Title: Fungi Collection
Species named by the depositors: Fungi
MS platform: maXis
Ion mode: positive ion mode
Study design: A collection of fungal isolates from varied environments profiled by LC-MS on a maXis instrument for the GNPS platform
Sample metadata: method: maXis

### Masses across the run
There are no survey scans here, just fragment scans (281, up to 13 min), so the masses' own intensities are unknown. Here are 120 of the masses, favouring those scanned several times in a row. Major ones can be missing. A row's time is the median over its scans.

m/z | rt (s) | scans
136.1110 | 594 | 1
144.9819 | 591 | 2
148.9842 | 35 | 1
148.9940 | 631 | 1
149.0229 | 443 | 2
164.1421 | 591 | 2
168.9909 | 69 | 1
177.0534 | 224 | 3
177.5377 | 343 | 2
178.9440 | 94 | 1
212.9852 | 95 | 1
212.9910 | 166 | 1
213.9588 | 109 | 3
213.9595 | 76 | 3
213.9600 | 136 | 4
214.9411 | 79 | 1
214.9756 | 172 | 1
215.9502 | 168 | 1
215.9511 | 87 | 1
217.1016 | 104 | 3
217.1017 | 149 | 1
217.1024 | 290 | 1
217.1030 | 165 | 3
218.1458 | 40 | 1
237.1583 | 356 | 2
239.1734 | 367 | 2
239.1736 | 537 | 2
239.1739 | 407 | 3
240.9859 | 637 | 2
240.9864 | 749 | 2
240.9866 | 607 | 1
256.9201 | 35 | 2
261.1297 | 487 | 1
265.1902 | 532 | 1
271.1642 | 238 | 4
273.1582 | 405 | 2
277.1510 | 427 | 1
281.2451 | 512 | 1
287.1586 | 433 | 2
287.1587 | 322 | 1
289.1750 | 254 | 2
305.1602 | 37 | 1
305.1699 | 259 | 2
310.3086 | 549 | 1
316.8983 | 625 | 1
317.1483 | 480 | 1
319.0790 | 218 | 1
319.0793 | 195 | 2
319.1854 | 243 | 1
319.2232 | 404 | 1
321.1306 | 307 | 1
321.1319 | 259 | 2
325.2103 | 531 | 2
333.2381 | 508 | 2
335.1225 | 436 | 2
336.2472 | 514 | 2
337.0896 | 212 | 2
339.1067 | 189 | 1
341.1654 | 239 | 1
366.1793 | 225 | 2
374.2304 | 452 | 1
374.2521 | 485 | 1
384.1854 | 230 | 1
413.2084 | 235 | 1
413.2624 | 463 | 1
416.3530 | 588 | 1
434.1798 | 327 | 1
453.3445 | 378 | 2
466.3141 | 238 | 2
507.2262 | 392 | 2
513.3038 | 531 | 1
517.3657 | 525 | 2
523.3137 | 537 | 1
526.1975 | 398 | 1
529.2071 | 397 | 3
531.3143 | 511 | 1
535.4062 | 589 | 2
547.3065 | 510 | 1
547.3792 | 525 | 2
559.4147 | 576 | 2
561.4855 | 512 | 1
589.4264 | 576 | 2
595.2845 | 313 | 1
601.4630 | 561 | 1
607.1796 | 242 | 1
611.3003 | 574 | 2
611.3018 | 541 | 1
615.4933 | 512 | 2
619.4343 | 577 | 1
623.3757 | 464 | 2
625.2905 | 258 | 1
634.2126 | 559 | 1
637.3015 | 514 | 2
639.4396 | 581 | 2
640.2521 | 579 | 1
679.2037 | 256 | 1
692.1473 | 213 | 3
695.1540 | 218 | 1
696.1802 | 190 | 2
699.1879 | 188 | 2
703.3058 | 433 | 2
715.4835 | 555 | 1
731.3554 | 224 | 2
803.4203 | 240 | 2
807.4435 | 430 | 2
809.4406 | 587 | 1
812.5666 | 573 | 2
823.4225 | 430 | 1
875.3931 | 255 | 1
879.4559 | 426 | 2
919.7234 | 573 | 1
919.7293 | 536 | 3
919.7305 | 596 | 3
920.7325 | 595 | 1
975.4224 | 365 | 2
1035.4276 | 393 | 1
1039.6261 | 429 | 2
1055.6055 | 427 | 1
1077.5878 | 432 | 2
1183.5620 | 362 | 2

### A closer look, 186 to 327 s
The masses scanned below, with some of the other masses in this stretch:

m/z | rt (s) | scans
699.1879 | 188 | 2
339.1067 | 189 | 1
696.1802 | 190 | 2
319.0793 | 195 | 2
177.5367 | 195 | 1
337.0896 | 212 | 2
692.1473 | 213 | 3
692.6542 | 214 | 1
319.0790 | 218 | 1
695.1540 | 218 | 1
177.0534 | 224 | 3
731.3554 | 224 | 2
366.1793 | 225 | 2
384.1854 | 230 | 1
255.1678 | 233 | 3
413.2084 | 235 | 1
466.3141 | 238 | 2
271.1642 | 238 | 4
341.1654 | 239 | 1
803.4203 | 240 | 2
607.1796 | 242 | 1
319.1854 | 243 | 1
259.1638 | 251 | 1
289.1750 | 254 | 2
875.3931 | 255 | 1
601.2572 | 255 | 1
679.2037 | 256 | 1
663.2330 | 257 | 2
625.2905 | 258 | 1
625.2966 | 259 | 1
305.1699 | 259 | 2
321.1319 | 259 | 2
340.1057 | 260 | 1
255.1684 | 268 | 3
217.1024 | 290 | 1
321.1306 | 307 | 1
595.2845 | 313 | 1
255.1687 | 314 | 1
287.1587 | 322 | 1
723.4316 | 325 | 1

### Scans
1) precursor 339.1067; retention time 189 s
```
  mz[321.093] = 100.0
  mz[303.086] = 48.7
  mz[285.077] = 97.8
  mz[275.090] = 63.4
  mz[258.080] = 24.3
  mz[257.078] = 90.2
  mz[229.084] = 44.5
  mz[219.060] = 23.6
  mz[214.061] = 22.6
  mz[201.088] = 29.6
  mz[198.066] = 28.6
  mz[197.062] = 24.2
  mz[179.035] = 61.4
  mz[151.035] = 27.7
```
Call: Likely formula C16H18O8 ([M+H]+, ion C16H19O8+).
Possible structures for C16H18O8 [M+H]+ (probability):
Auxarthrol D, COc1cc(O)c2c(c1)C(=O)C1CC(C)(O)C(O)C(O)C1(O)C2=O (15%)
Auxarthrol H, COc1cc(O)c2c(c1)C(O)C13CC(C)(O)C(O)C(O)C1(O3)C2=O (11%)
not listed (74%)
Peaks:
321.093: C16H17O7+ (loss of H2O)
303.086: C16H15O6+ (loss of 2 H2O)
285.077: C16H13O5+ (loss of 3 H2O)
275.090: C15H15O5+ (loss of CH2O2 + H2O)
257.078: C15H13O4+
229.084: C14H13O3+
179.035: C9H7O4+

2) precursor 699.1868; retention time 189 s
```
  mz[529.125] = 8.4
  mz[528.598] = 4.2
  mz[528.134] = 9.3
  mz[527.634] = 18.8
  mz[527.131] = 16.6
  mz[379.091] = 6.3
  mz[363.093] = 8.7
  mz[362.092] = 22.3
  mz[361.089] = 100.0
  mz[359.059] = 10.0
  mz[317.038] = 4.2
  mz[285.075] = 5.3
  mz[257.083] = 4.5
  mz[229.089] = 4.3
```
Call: Comes out with scan 1, and together they fit one molecule, C16H18O8, as [M+H]+ there and [2M+Na]+ here. Without that clue: Formula candidates: C32H36NaO16+, score 0.11. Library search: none.

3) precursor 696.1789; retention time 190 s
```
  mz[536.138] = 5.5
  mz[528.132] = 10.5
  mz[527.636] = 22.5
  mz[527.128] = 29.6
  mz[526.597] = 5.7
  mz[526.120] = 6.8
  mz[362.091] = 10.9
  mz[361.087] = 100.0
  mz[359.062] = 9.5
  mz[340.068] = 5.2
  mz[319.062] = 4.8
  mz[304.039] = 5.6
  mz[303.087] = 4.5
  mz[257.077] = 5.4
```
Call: Formula candidates: C23H38NO23+, score 0.18. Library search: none.

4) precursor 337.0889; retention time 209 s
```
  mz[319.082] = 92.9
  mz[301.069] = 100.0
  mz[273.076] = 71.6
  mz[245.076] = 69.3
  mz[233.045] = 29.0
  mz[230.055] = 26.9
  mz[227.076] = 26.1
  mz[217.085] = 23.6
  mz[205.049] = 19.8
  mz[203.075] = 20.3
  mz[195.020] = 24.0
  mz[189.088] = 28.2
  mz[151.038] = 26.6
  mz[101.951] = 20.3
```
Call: Likely formula C16H16O8 ([M+H]+, ion C16H17O8+).
Possible structures for C16H16O8 [M+H]+ (probability):
Altersolanol A, COc1cc(O)c2c(c1)C(=O)C1=C(C2=O)C(O)C(O)C(C)(O)C1O (11%)
Bostrycin, COc1cc(O)c2c(c1O)C(=O)C1=C(C2=O)C(O)C(O)C(C)(O)C1 (3%)
not listed (86%)
Peaks:
319.082: C16H15O7+ (loss of H2O)
301.069: C16H13O6+ (loss of 2 H2O)
273.076: C15H13O5+ (loss of CH2O2 + H2O)
233.045: C12H9O5+
217.085: C13H13O3+
205.049: C11H9O4+
151.038: C8H7O3+

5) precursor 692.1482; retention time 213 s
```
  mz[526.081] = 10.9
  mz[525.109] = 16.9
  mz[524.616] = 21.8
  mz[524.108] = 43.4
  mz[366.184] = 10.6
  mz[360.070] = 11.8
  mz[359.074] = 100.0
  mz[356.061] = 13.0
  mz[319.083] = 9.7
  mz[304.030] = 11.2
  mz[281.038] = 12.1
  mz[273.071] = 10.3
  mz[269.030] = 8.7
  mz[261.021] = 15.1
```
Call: Formula candidates: C27H34NO18S+, score 0.31; C30H30NO18+, score 0.12. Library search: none.

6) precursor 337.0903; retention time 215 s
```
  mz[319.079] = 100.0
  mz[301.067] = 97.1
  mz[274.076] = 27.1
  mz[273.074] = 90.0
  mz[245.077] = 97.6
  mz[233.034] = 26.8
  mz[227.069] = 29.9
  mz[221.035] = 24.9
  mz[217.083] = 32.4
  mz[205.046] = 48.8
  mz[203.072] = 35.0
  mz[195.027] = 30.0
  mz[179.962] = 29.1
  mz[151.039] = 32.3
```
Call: Ion formula C16H17O8+; adduct and structure open. Much of the strong signal is not assigned to this ion.

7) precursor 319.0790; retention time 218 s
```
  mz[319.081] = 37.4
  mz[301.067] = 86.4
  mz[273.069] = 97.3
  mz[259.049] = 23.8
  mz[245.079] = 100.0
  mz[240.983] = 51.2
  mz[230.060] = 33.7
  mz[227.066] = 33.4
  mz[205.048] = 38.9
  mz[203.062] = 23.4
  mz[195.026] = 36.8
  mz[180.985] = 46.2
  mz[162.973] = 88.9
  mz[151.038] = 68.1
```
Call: Ion formula probably C16H15O7+. Much of the strong signal is not assigned to this ion.

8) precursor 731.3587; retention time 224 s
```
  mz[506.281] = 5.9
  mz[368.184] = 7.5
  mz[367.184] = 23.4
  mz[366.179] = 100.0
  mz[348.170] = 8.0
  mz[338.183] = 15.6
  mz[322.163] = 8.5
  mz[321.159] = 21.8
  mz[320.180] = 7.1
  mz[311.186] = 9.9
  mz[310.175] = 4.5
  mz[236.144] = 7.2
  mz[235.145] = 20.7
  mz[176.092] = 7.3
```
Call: Ion formula probably C42H47N6O6+.
Peaks:
348.170: C21H22N3O2+
320.180: C13H26N3O6+
236.144: C17H18N+
235.145: C13H19N2O2+

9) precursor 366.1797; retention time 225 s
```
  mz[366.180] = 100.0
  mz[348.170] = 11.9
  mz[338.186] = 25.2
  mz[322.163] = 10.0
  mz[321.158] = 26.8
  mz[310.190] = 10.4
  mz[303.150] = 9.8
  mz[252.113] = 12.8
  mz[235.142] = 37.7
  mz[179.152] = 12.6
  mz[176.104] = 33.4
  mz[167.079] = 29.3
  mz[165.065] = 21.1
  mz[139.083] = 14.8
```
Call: Tentatively Brevianamide A, CC1(C)C2CC34CCCN3C(=O)C2(CC12Nc1ccccc1C2=O)N=C4O (C21H23N3O3, [M+H]+).
Possible structures for C21H23N3O3 [M+H]+ (probability):
Brevianamide A, CC1(C)C2CC34CCCN3C(=O)C2(CC12Nc1ccccc1C2=O)N=C4O (54%)
Brevianamide C, CC(C)C1CC23CCCN2C(=O)C1(C=C1Nc2ccccc2C1=O)NC3=O (6%)
Brevianamide Y, CC1(C)C2CC34CCCN3C(=O)C2(CC12C(=O)Nc1ccccc12)NC4=O (5%)
C=CC(C)(C)C12Nc3ccccc3C1(O)CC1C(=O)N3CCC=C3C(=O)N12 (4%)
not listed (31%)
Peaks:
366.180: C21H24N3O3+ (precursor)
348.170: C21H22N3O2+ (loss of H2O)
338.186: C20H24N3O2+ (loss of CO)
321.158: C20H21N2O2+ (loss of CH3NO)
310.190: C19H24N3O+ (loss of C2O2)
303.150: C20H19N2O+ (loss of CH5NO2)
252.113: C15H14N3O+
235.142: C13H19N2O2+
176.104: C6H14N3O3+
165.065: C8H9N2O2+

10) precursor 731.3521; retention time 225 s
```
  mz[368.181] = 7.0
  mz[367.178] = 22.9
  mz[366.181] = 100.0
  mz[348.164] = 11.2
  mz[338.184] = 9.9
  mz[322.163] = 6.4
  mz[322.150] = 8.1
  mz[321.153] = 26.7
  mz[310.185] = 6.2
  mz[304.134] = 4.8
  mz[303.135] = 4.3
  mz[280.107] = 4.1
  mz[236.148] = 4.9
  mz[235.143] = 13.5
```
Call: Appears at about the same time as scan 9, and the two masses fit one molecule, C21H23N3O3, as [M+H]+ there and [2M+H]+ here. The ion is then C42H47N6O6+.
Peaks:
348.164: C16H22N5O4+
322.150: C14H20N5O4+
304.134: C20H18NO2+
280.107: C16H14N3O2+
235.143: C13H19N2O2+

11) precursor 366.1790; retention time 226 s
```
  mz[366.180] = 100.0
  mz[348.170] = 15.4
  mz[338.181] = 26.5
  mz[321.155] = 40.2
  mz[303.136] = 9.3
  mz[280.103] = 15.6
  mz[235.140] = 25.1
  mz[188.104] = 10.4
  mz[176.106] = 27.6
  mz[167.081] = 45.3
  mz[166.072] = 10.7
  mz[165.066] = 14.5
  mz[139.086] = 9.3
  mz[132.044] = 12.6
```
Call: Precursor loses H2O to 348.170. Formula candidates: C14H29N3O6P+, score 0.28. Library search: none.

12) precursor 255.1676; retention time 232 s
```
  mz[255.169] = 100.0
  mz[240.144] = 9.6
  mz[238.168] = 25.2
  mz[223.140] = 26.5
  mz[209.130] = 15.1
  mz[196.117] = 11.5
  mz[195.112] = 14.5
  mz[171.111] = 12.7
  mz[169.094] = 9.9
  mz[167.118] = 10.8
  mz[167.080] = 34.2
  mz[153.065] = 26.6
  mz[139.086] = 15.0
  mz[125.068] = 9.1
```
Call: Precursor loses CH4O to 223.140. Formula: undetermined. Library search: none.

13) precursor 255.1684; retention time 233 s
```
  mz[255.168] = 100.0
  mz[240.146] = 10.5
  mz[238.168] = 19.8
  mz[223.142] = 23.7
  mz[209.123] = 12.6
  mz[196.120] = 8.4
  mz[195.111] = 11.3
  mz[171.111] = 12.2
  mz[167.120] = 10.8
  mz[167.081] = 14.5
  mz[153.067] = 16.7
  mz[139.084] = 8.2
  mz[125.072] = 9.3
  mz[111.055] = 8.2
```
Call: Precursor loses CH4O to 223.142. Formula candidates: C13H23N2O3+, score 0.11. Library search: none.

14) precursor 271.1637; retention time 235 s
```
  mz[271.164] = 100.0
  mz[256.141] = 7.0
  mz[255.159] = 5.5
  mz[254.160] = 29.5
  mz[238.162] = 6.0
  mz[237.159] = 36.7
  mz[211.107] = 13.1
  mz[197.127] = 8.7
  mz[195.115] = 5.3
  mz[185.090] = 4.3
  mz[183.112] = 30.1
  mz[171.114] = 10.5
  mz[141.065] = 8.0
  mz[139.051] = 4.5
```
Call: Formula candidates: C13H23N2O4+, score 0.28. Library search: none.

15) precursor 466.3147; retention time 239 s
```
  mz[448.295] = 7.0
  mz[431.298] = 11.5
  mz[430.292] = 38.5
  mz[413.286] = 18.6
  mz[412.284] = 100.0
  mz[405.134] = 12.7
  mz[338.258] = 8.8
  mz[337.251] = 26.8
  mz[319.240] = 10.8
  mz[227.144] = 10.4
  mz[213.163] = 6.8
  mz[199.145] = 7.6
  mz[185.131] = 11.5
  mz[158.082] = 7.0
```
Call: Formula C26H43NO6, ion [M+H]+. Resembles glycocholic acid (CC(CCC(=O)NCC(=O)O)C1CCC2C3C(O)CC4CC(O)CCC4(C)C3CC(O)C12C) but not peak for peak; possibly an isomer.
Peaks:
430.292: C26H40NO4+ (loss of 2 H2O)
412.284: C26H38NO3+ (loss of 3 H2O)
337.251: C24H33O+
319.240: C24H31+
227.144: C16H19O+
213.163: C16H21+
185.131: C14H17+
158.082: C7H12NO3+

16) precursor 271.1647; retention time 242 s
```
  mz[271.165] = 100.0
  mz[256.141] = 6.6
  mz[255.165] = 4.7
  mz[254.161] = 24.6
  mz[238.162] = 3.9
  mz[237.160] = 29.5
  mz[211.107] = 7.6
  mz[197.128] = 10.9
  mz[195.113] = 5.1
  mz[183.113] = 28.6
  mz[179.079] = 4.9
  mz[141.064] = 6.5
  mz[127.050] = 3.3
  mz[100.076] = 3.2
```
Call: Formula candidates: C13H23N2O4+, score 0.41. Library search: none.

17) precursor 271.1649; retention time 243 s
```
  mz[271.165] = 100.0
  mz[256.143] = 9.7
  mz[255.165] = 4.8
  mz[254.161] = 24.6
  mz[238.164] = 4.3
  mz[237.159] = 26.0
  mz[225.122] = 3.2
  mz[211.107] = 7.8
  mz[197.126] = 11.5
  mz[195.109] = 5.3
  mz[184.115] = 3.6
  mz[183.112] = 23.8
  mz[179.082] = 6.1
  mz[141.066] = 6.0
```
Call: Precursor loses C2H6O to 225.122. Formula candidates: C13H23N2O4+, score 0.25. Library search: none.

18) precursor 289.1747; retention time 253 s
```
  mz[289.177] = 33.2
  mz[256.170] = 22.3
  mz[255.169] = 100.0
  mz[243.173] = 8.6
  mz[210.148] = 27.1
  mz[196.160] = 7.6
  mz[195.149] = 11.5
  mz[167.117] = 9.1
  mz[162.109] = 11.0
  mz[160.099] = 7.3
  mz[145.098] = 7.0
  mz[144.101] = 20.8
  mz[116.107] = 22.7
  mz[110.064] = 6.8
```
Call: Formula candidates: C13H25N2O5+, score 0.54. The first would be C13H24N2O5 as [M+H]+. If C13H25N2O5+: assigned product ions: 210.148 C12H20NO2+, 195.149 C11H19N2O+, 167.117 C9H15N2O+, 145.098 C6H13N2O2+, 144.101 C7H14NO2+, 116.107 C6H14NO+. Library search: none.

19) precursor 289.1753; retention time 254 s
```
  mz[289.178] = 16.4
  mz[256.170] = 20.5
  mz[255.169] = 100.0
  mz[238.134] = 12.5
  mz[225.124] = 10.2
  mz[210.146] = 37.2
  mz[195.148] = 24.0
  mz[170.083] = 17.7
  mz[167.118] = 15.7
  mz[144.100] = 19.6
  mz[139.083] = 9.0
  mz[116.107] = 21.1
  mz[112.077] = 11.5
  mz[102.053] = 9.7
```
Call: Formula candidates: C13H25N2O5+, score 0.43. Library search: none.

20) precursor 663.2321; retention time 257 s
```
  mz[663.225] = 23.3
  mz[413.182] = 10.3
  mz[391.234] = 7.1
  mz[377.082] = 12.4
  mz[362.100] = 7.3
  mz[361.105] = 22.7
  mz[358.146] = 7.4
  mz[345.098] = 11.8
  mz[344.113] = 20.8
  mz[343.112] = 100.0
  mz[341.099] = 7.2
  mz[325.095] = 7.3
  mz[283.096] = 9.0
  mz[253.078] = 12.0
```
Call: Tentatively mycophenolic acid, COc1c(C)c2c(c(O)c1CC=C(C)CCC(=O)O)C(=O)OC2 (C17H20O6, [2M+Na]+). This ion alone may not settle the call.
Peaks:
377.082: C16H18NaO9+

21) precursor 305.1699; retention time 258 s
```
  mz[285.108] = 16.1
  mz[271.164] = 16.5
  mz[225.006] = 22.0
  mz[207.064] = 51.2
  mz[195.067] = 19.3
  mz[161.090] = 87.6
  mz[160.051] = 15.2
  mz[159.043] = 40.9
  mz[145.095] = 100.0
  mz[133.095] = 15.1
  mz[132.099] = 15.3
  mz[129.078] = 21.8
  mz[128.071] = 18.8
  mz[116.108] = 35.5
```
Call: Fragments with one fitting formula: 161.090 C6H13N2O3+, 145.095 C6H13N2O2+. Formula: undetermined. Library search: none.

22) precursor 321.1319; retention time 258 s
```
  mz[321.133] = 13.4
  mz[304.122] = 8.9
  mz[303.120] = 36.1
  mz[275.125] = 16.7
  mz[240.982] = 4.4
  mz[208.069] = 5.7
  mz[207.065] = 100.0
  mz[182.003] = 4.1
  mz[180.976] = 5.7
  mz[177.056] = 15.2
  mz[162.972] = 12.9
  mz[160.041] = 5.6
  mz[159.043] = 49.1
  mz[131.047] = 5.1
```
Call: C17H20O6, [M+H]+: mycophenolic acid or an isomer (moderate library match). COc1c(C)c2c(c(O)c1CC=C(C)CCC(=O)O)C(=O)OC2.
Peaks:
321.133: C17H21O6+ (precursor)
303.120: C17H19O5+ (loss of H2O)
275.125: C16H19O4+ (loss of CH2O2)
207.065: C11H11O4+
177.056: C10H9O3+
159.043: C10H7O2+
131.047: C9H7O+

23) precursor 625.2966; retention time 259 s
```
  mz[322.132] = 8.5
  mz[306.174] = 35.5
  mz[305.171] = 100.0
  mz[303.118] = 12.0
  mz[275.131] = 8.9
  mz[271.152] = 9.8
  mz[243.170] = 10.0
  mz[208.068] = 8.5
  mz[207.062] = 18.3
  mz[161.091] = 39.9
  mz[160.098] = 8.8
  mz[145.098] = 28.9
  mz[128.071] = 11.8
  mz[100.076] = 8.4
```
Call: Fragments with one fitting formula: 161.091 C6H13N2O3+. Formula: undetermined. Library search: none.

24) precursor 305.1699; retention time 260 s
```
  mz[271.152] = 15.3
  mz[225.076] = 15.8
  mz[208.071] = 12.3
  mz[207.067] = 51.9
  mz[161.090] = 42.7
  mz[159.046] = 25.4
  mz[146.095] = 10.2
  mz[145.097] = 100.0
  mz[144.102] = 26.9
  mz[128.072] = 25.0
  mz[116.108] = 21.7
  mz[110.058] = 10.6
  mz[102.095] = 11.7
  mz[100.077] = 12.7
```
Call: Fragments with one fitting formula: 128.072 C6H10NO2+, 100.077 C5H10NO+. Formula: undetermined. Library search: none.

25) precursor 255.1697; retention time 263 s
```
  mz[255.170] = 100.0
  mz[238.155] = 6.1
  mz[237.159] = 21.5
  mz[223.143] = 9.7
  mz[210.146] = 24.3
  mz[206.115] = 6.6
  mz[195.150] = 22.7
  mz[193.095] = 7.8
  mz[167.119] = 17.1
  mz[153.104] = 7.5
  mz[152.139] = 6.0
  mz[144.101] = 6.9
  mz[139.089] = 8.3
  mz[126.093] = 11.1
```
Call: Precursor loses H2O to 237.159, CH4O to 223.143, C2H4O2 to 195.150. Formula candidates: C13H23N2O3+, score 0.89. The first would be C13H22N2O3 as [M+H]+. If C13H23N2O3+: peaks explained: 237.159 C13H21N2O2+, 223.143 C12H19N2O2+, 210.146 C12H20NO2+, 195.150 C11H19N2O+, 193.095 C10H13N2O2+, 167.119 C9H15N2O+, 144.101 C7H14NO2+, 126.093 C7H12NO+. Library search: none.

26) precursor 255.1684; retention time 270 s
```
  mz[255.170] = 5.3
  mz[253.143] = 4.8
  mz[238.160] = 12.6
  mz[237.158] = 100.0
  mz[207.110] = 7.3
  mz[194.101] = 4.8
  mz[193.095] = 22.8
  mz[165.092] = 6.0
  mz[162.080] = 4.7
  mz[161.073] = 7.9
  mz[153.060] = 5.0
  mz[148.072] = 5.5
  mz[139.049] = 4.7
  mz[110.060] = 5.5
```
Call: Precursor loses H2O to 237.158. Formula candidates: C13H23N2O3+, score 0.87. The first would be C13H22N2O3 as [M+H]+. If C13H23N2O3+: fragment formulas: 237.158 C13H21N2O2+, 165.092 C10H13O2+, 139.049 C6H7N2O2+, 110.060 C6H8NO+. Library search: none.

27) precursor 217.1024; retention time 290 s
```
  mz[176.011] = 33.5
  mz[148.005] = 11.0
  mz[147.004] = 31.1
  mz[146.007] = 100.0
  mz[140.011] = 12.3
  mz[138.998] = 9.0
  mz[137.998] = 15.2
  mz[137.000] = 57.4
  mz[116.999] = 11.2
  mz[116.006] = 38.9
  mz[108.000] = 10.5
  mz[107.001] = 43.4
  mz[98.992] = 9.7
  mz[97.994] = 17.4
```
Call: Formula: undetermined. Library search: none.

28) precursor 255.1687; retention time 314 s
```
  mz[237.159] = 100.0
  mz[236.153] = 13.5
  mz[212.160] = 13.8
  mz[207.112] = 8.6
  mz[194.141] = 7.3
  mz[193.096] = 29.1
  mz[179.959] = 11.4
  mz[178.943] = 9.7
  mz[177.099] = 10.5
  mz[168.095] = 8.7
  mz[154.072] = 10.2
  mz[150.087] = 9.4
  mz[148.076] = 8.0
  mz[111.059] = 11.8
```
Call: Precursor loses H2O to 237.159. Formula candidates: C13H23N2O3+, score 0.86. The first would be C13H22N2O3 as [M+H]+. If C13H23N2O3+: assigned ions: 237.159 C13H21N2O2+, 207.112 C11H15N2O2+, 193.096 C10H13N2O2+. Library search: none.

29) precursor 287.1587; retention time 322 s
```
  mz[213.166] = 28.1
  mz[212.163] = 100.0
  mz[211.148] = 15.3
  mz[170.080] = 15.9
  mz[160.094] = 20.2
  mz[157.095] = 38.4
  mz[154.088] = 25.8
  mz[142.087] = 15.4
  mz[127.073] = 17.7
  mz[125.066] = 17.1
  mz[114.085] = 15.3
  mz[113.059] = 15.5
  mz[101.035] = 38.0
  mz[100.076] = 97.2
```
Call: Fragments with one fitting formula: 154.088 C8H12NO2+, 142.087 C7H12NO2+. Formula: undetermined. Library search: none.

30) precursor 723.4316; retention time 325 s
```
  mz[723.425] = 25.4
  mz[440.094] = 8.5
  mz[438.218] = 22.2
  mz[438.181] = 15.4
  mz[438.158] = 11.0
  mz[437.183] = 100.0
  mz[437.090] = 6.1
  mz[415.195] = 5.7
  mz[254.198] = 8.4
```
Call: Formula: undetermined. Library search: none.

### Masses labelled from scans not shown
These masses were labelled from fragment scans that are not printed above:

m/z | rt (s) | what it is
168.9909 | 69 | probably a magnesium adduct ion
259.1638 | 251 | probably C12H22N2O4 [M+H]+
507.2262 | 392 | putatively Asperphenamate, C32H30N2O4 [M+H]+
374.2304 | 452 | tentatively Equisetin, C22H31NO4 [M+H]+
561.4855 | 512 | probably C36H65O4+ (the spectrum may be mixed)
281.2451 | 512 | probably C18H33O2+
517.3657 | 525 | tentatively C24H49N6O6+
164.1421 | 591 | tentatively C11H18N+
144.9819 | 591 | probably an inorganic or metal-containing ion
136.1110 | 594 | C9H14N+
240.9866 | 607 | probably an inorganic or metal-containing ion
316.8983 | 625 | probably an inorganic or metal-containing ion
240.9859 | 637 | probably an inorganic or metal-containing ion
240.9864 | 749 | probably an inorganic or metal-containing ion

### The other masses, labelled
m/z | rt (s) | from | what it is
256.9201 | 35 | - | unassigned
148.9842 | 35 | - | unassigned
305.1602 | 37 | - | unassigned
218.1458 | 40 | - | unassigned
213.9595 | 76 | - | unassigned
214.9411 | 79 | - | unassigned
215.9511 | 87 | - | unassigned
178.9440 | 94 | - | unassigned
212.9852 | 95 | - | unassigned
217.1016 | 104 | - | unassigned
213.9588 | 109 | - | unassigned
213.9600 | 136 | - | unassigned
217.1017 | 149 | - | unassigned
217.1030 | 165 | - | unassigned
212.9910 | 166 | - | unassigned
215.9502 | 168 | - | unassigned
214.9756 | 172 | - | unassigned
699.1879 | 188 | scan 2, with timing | probably [2M+Na]+ of the molecule that gives 339.1067 (C16H18O8)
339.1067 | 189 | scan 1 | probably C16H18O8 [M+H]+
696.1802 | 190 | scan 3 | unassigned
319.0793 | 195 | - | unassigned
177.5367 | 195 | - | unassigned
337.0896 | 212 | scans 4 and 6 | probably C16H16O8 [M+H]+
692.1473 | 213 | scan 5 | unassigned
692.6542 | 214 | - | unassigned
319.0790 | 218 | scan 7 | tentatively C16H15O7+ (the spectrum may be mixed)
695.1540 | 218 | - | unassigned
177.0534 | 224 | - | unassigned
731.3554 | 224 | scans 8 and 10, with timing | probably [2M+H]+ of the molecule that gives 366.1793 (tentatively Brevianamide A)
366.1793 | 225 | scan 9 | tentatively Brevianamide A, C21H23N3O3 [M+H]+
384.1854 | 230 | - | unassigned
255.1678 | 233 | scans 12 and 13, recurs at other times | unassigned (perhaps background, or a peak's tail)
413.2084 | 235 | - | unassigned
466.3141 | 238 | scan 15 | tentatively glycocholic acid or an isomer, C26H43NO6 [M+H]+
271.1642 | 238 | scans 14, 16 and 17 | unassigned
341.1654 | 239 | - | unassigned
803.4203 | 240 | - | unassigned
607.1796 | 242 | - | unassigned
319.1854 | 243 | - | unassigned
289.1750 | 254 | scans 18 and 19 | unassigned
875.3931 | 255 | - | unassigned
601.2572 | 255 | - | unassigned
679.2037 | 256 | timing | probably [2M+K]+ of the molecule that gives 663.2330 (tentatively mycophenolic acid)
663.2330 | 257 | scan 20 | tentatively mycophenolic acid, C17H20O6 [2M+Na]+
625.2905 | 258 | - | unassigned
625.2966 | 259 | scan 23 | unassigned
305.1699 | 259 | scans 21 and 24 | unassigned
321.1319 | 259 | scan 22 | tentatively mycophenolic acid or an isomer, C17H20O6 [M+H]+
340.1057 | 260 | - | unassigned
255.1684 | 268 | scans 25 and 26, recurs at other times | unassigned (perhaps background, or a peak's tail)
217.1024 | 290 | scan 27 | unassigned
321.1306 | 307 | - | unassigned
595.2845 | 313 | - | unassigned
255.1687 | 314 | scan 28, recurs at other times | unassigned (perhaps background, or a peak's tail)
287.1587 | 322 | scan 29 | unassigned
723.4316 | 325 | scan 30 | unassigned
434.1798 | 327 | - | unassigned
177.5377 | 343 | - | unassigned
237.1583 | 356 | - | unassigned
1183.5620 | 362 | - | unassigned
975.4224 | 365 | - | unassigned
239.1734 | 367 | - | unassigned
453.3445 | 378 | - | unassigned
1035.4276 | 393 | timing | probably [2M+Na]+ of the molecule that gives 507.2262 (putatively Asperphenamate)
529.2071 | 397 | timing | probably [M+Na]+ of the molecule that gives 507.2262 (putatively Asperphenamate)
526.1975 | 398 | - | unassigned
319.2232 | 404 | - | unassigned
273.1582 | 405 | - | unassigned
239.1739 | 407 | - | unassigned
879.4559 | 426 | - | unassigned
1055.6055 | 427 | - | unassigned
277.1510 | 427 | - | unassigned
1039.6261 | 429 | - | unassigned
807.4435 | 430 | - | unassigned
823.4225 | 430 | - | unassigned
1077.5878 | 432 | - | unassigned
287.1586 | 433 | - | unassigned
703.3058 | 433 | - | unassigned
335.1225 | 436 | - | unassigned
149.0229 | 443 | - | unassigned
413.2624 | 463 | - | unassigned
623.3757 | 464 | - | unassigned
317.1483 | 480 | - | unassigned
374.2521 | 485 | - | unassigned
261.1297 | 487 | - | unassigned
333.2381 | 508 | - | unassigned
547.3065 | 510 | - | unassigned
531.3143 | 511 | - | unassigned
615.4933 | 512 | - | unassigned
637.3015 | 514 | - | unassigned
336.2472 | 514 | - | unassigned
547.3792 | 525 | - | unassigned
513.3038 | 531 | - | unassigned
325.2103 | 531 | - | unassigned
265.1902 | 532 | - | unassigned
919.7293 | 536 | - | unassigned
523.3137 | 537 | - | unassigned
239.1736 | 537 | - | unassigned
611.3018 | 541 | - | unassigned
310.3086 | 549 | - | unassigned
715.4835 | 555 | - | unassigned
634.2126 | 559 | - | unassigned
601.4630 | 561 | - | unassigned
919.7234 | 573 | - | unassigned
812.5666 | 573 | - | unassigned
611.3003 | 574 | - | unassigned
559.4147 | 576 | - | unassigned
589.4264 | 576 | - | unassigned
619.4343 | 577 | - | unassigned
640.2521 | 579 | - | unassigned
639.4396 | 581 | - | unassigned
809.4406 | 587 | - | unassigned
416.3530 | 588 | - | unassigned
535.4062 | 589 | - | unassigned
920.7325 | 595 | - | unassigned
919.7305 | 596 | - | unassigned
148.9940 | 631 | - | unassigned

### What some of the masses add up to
- At 189 s, 2 masses probably come from one molecule, C16H18O8: 339.1067 [M+H]+ and 699.1879 [2M+Na]+.
- At 225 s, 2 masses probably come from one molecule, tentatively Brevianamide A (C21H23N3O3): 366.1793 [M+H]+ and 731.3554 [2M+H]+.
- At 257 s, 2 masses probably come from one molecule, tentatively mycophenolic acid (C17H20O6): 663.2330 [2M+Na]+ and 679.2037 [2M+K]+.
- At 392 s, 3 masses probably come from one molecule, putatively Asperphenamate (C32H30N2O4): 507.2262 [M+H]+, 529.2071 [M+Na]+ and 1035.4276 [2M+Na]+.